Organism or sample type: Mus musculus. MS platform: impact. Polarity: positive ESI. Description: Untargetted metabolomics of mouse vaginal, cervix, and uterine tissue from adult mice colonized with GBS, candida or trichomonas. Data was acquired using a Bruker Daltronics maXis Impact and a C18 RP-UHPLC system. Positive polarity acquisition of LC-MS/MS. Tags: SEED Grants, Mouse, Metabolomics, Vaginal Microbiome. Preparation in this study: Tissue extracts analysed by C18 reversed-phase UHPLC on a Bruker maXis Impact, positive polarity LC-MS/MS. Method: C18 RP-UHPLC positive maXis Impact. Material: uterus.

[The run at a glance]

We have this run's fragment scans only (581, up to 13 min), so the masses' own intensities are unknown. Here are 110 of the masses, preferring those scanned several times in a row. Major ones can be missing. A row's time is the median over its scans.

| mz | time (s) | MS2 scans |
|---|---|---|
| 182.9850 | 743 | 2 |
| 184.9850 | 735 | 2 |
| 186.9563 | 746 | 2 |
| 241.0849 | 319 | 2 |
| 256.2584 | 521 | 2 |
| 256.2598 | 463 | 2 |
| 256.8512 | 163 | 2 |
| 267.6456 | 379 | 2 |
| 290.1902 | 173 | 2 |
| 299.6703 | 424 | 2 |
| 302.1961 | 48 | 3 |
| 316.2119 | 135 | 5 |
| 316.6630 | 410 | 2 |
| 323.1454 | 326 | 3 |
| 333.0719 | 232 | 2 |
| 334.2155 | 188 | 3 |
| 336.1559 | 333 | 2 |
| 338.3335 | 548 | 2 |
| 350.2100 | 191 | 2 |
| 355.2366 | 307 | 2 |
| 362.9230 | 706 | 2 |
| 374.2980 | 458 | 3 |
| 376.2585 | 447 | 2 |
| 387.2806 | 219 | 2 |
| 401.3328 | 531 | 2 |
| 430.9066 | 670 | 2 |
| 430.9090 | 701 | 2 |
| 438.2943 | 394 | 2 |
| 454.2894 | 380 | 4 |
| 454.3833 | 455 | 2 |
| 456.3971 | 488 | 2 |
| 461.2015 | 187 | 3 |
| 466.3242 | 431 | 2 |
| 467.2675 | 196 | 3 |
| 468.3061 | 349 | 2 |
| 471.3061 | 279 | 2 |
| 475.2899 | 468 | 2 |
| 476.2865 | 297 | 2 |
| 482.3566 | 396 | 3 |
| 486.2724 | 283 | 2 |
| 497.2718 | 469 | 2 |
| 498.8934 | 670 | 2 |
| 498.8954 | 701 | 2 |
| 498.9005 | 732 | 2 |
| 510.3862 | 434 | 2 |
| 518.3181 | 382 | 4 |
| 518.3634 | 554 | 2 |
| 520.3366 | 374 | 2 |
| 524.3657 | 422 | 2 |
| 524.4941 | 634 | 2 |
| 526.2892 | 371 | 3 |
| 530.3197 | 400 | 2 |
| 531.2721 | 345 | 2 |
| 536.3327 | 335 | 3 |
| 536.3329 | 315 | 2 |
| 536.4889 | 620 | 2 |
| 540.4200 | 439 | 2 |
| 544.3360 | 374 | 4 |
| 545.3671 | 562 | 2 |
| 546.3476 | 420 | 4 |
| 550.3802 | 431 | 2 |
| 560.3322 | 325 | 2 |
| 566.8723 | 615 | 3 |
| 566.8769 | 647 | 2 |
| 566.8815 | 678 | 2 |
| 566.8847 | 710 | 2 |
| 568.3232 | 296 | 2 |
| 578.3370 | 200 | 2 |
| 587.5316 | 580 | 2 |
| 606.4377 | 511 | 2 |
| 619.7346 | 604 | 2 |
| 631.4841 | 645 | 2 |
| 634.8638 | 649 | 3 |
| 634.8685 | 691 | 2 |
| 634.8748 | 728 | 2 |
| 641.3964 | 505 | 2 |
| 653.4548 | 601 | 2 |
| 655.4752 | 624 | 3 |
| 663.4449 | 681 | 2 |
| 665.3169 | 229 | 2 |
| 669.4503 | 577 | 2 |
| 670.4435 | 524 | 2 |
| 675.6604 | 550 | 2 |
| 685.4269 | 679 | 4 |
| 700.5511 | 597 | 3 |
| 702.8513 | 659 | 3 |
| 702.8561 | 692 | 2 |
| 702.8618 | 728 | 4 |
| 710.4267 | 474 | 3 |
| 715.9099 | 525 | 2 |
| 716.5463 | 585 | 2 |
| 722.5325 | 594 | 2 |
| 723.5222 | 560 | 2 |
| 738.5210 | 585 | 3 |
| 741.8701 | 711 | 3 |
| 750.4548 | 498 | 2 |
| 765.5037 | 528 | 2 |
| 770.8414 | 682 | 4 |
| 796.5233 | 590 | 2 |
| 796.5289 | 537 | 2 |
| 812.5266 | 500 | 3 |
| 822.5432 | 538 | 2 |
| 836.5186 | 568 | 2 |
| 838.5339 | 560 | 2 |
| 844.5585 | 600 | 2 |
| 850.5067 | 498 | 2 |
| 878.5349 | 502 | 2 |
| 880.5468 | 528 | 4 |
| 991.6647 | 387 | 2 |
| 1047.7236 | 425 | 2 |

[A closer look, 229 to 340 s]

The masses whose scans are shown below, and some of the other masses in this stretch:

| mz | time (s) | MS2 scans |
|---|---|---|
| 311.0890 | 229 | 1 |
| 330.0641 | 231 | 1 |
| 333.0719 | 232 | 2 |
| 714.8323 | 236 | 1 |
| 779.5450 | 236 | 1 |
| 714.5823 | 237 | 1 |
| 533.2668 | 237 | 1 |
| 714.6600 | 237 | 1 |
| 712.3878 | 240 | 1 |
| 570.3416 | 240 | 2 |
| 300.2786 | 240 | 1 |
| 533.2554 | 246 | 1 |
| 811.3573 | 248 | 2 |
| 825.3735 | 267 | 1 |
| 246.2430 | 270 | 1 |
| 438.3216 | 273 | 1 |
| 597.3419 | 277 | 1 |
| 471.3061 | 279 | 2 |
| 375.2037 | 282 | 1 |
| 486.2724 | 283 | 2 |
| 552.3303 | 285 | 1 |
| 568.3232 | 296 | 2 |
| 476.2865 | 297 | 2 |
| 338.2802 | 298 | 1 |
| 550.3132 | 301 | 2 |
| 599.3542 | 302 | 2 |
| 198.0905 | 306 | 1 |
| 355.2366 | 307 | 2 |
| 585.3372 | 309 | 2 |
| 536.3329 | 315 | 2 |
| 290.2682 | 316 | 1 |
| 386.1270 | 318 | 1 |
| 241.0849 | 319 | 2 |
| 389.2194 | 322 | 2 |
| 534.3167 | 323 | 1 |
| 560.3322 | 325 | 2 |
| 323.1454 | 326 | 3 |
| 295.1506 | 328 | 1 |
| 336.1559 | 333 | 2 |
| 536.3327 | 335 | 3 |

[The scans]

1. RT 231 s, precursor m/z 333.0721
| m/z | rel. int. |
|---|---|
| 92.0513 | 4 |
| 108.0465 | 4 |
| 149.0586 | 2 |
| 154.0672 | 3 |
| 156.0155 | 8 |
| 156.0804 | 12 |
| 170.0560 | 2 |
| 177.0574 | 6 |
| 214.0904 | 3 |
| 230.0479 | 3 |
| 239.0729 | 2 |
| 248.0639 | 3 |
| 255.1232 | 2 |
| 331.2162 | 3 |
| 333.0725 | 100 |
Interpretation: Low-mass fragments fit 156.0804 C11H10N+. Tentative formulas, best first: C12H17N2O7S+ 0.29.

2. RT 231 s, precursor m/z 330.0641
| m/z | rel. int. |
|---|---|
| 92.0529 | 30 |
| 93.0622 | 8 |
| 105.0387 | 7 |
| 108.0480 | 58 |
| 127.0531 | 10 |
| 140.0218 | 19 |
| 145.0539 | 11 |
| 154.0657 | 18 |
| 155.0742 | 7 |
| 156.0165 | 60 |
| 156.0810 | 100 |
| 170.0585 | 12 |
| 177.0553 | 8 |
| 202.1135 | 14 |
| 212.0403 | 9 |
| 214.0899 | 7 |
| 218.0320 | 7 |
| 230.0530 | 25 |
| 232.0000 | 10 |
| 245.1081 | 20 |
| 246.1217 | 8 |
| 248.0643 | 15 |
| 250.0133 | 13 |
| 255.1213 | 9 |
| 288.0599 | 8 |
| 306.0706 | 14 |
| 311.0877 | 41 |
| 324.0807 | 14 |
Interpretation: Low-mass fragments fit 156.0810 C11H10N+, 127.0531 C10H7+.

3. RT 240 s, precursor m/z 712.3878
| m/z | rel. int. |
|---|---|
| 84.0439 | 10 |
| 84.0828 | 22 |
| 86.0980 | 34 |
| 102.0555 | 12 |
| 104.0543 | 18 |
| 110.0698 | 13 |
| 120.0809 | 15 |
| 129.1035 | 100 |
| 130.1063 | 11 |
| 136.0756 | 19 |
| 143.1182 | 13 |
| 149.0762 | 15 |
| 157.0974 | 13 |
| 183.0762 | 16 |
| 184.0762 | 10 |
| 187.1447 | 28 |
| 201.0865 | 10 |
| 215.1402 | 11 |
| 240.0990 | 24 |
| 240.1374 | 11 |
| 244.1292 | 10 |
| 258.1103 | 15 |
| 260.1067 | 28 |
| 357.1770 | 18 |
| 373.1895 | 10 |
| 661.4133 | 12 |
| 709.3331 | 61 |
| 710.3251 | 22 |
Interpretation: Low-mass fragments fit 143.1182 C7H15N2O+, 136.0756 C8H10NO+, 120.0809 C8H10N+, 102.0555 C4H8NO2+, 84.0439 C4H6NO+. Possible markers: 136.0756 (tyrosine immonium).

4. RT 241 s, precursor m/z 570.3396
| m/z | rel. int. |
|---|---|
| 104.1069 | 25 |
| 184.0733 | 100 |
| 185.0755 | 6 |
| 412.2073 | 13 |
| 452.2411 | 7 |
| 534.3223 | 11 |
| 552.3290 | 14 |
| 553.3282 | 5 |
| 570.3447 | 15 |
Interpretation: A weak lead: LPC 18:1;O3, C26H52NO10P, [M+H]+.
Peak formulas, by exact mass: 104.1069: C5H14NO+; 412.2073: C17H35NO8P+ loss of C9H18O2; 452.2411: C20H39NO8P+ loss of C6H14O2; 552.3290: C26H51NO9P+ loss of H2O

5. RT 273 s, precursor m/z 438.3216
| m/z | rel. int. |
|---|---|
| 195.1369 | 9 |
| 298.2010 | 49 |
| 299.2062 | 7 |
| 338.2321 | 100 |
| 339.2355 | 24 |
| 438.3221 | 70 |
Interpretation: Tentative formulas, best first: C25H44NO5+ 0.31.

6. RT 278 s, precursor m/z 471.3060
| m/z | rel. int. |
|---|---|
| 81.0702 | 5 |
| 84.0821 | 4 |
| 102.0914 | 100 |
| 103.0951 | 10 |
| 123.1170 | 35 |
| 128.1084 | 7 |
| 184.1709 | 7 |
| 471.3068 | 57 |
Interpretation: Ion formula probably C24H43N2O7+.
Peak formulas, by exact mass: 81.0702: C6H9+; 102.0914: C5H12NO+; 123.1170: C9H15+; 471.3068: precursor

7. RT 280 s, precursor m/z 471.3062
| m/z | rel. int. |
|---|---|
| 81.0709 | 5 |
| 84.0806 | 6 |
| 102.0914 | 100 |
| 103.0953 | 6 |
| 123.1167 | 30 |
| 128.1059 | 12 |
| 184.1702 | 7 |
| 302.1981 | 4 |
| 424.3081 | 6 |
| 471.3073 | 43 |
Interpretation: Ion C24H43N2O7+, likely [M+H]+ of C24H42N2O7; structure open.
Peak formulas, by exact mass: 84.0806: C5H10N+; 102.0914: C5H12NO+; 123.1167: C9H15+; 128.1059: C7H14NO+; 471.3073: precursor

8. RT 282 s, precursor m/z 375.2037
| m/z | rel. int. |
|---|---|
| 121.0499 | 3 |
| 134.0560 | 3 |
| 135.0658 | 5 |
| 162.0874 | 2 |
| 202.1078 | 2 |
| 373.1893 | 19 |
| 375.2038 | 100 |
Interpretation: Ion formula probably C24H27N2O2+. This scan alone may not settle the call.

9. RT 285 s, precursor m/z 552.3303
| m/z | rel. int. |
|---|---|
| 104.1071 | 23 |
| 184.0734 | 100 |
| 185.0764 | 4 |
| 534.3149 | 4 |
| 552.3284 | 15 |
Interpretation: A weak lead: LPC 18:2;O2, C26H50NO9P, [M+H]+.
Peak formulas, by exact mass: 104.1071: C5H14NO+; 534.3149: C26H49NO8P+ loss of H2O; 552.3284: precursor

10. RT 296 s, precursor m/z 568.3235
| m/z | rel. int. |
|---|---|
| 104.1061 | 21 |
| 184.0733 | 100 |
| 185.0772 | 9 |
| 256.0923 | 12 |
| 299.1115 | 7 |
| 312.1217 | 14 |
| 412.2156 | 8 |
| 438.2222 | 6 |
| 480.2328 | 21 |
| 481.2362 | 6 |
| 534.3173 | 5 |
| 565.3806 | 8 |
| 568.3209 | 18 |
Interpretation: Ion C26H51NO10P+, likely [M+H]+ of C26H50NO10P; structure open. Likely class: Glycerophospholipids.
Structure candidates for C26H50NO10P [M+H]+, most likely first: 4% CCCCCC(C=CC=CCCCCCCCC(=O)OC(COO)COP(=O)([O-])OCC[N+](C)(C)C)OO (in silico); 4% CCCCCC=CC=CC(CCCCCCCC(=O)OC(COO)COP(=O)([O-])OCC[N+](C)(C)C)OO (in silico); 3% CCCCCC(C=CC=CCCCCCCCC(=O)OCC(COP(=O)([O-])OCC[N+](C)(C)C)OO)OO (in silico); 89% other
Peak formulas, by exact mass: 104.1061: C5H14NO+; 256.0923: C8H19NO6P+; 299.1115: C14H19O7+; 312.1217: C18H18NO4+; 438.2222: C19H37NO8P+ loss of C7H14O2; 480.2328: C21H39NO9P+ loss of C5H12O; 568.3209: precursor

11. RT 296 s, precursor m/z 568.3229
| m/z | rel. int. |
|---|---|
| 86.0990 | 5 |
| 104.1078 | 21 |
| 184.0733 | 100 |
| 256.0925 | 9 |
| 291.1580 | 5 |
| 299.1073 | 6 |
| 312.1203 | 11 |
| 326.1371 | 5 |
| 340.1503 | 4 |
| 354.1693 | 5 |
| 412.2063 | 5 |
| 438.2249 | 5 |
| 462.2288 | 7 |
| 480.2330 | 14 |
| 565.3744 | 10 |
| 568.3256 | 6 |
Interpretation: Ion C26H51NO10P+, likely [M+H]+ of C26H50NO10P; structure open. Likely class: Glycerophospholipids.
Structure candidates for C26H50NO10P [M+H]+, most likely first: 4% CCCCCC(C=CC=CCCCCCCCC(=O)OC(COO)COP(=O)([O-])OCC[N+](C)(C)C)OO (in silico); 4% CCCCCC=CC=CC(CCCCCCCC(=O)OC(COO)COP(=O)([O-])OCC[N+](C)(C)C)OO (in silico); 3% CCCCCC(C=CC=CCCCCCCCC(=O)OCC(COP(=O)([O-])OCC[N+](C)(C)C)OO)OO (in silico); 89% other
Peak formulas, by exact mass: 256.0925: C8H19NO6P+; 291.1580: C17H23O4+; 326.1371: C12H25NO7P+; 340.1503: C13H27NO7P+; 412.2063: C17H35NO8P+ loss of C9H16O2; 438.2249: C19H37NO8P+ loss of C7H14O2; 480.2330: C21H39NO9P+ loss of C5H12O; 568.3256: precursor

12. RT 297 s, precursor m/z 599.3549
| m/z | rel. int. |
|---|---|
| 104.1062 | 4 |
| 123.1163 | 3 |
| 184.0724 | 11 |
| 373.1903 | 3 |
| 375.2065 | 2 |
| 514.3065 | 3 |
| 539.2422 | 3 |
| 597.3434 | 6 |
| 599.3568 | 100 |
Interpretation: Low-mass fragments fit 123.1163 C9H15+, 104.1062 C5H14NO+. Possible markers: 104.1062 (choline).

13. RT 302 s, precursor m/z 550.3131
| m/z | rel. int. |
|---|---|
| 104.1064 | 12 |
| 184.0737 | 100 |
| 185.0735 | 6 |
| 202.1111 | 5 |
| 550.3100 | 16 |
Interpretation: Ion C26H49NO9P+, likely [M+H]+ of C26H48NO9P; structure open. Likely class: Glycerophospholipids.
Peak formulas, by exact mass: 104.1064: C5H14NO+; 550.3100: precursor

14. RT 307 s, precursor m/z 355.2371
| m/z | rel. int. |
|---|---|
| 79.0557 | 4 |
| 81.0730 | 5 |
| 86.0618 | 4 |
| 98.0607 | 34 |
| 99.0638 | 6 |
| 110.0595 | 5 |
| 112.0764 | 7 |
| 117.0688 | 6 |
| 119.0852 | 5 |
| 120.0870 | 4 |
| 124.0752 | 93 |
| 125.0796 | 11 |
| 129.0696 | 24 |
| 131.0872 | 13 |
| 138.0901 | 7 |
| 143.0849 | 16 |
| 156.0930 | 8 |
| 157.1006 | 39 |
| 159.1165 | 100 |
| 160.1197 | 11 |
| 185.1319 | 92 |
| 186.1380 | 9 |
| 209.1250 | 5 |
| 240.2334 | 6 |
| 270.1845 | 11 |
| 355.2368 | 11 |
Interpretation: Ion formula probably C22H31N2O2+.
Peak formulas, by exact mass: 98.0607: C5H8NO+; 110.0595: C6H8NO+; 117.0688: C9H9+; 119.0852: C9H11+; 124.0752: C7H10NO+; 129.0696: C10H9+; 138.0901: C8H12NO+; 143.0849: C11H11+; 157.1006: C12H13+ loss of C10H18N2O2; 159.1165: C12H15+ loss of C10H16N2O2; 185.1319: C14H17+ loss of C8H14N2O2; 270.1845: C18H24NO+ loss of C4H7NO; 355.2368: precursor

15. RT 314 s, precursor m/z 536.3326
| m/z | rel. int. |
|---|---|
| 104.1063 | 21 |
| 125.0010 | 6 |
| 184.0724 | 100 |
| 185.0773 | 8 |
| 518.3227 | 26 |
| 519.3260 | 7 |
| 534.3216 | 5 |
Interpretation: Ion C26H51NO8P+, likely [M+H]+ of C26H50NO8P; structure open. Likely class: Glycerophospholipids.
Peak formulas, by exact mass: 104.1063: C5H14NO+; 518.3227: C26H49NO7P+ loss of H2O

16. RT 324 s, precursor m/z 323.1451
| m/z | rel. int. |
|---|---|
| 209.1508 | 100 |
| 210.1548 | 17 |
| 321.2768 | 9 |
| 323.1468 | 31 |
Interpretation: Ion formula probably C15H24NaO6+. This scan alone may not settle the call.
Peak formulas, by exact mass: 209.1508: C11H22NaO2+ loss of C4H2O4; 323.1468: precursor

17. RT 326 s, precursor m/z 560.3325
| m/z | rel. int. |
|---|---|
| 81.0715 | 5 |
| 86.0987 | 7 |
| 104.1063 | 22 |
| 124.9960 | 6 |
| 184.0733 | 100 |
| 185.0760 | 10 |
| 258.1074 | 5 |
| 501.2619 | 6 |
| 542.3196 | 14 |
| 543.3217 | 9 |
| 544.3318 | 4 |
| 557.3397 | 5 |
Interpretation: Ion C28H51NO8P+, likely [M+H]+ of C28H50NO8P; structure open. Likely class: Glycerophospholipids.
Peak formulas, by exact mass: 104.1063: C5H14NO+; 258.1074: C8H21NO6P+; 501.2619: C25H42O8P+ loss of C3H9N; 542.3196: C28H49NO7P+ loss of H2O

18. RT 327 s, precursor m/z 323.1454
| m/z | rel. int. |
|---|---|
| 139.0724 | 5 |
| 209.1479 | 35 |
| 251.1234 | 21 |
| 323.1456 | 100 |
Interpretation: Ion formula probably C15H24NaO6+.

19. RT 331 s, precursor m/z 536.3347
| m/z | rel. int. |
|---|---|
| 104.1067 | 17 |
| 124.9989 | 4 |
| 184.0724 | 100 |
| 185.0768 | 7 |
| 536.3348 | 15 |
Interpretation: A weak lead: LPC 18:2;O, C26H50NO8P, [M+H]+.
Peak formulas, by exact mass: 104.1067: C5H14NO+; 124.9989: C2H6O4P+; 536.3348: precursor

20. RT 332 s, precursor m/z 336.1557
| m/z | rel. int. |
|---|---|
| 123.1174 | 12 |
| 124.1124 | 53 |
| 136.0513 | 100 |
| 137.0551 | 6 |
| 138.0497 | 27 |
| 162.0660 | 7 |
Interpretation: Low-mass fragments fit 124.1124 C8H14N+, 123.1174 C9H15+. Tentative formulas, best first: C13H26N3O5S+ 0.15.

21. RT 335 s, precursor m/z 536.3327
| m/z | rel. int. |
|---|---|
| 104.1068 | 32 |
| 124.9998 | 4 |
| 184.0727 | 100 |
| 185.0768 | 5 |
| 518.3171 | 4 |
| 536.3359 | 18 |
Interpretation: A weak lead: LPC 18:2;O, C26H50NO8P, [M+H]+.
Peak formulas, by exact mass: 104.1068: C5H14NO+; 124.9998: C2H6O4P+; 536.3359: precursor

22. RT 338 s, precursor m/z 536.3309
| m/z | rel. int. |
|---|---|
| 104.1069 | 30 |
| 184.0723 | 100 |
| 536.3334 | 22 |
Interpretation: A weak lead: LPC 18:2;O, C26H50NO8P, [M+H]+.
Peak formulas, by exact mass: 104.1069: C5H14NO+; 536.3334: precursor

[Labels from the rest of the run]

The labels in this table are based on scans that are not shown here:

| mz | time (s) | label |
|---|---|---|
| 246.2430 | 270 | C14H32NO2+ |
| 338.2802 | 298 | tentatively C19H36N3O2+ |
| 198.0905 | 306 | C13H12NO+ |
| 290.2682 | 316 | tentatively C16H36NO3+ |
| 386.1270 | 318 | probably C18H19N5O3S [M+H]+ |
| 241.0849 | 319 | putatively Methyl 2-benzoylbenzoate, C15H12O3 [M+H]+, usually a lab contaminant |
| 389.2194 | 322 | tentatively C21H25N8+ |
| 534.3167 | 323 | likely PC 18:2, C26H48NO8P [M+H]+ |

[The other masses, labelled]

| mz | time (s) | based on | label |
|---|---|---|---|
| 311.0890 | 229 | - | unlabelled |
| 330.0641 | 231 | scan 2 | unlabelled |
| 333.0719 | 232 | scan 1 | unlabelled |
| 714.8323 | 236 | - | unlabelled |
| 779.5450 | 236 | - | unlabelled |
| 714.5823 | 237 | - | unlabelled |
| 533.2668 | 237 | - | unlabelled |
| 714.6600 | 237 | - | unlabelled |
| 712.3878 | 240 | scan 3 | unlabelled |
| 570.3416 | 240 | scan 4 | tentatively LPC 18:1;O3, C26H52NO10P [M+H]+ |
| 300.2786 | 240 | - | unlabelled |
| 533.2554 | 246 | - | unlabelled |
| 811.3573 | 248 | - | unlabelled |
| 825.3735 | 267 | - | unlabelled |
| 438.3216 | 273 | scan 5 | unlabelled |
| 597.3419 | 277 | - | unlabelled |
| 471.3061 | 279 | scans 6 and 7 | probably C24H42N2O7 [M+H]+ |
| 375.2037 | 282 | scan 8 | tentatively C24H27N2O2+ |
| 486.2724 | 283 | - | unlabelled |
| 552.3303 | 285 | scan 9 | tentatively LPC 18:2;O2, C26H50NO9P [M+H]+ |
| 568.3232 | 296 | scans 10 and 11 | probably C26H50NO10P [M+H]+ |
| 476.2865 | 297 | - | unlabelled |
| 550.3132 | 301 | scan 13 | probably C26H48NO9P [M+H]+ |
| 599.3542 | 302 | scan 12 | unlabelled |
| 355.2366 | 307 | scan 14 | tentatively C22H31N2O2+ |
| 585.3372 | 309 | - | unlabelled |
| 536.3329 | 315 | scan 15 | probably C26H50NO8P [M+H]+ |
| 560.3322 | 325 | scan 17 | probably C28H50NO8P [M+H]+ |
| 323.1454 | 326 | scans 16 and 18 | tentatively C15H24NaO6+ |
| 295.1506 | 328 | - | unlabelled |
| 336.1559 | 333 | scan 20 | unlabelled |
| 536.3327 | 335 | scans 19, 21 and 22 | tentatively LPC 18:2;O, C26H50NO8P [M+H]+ |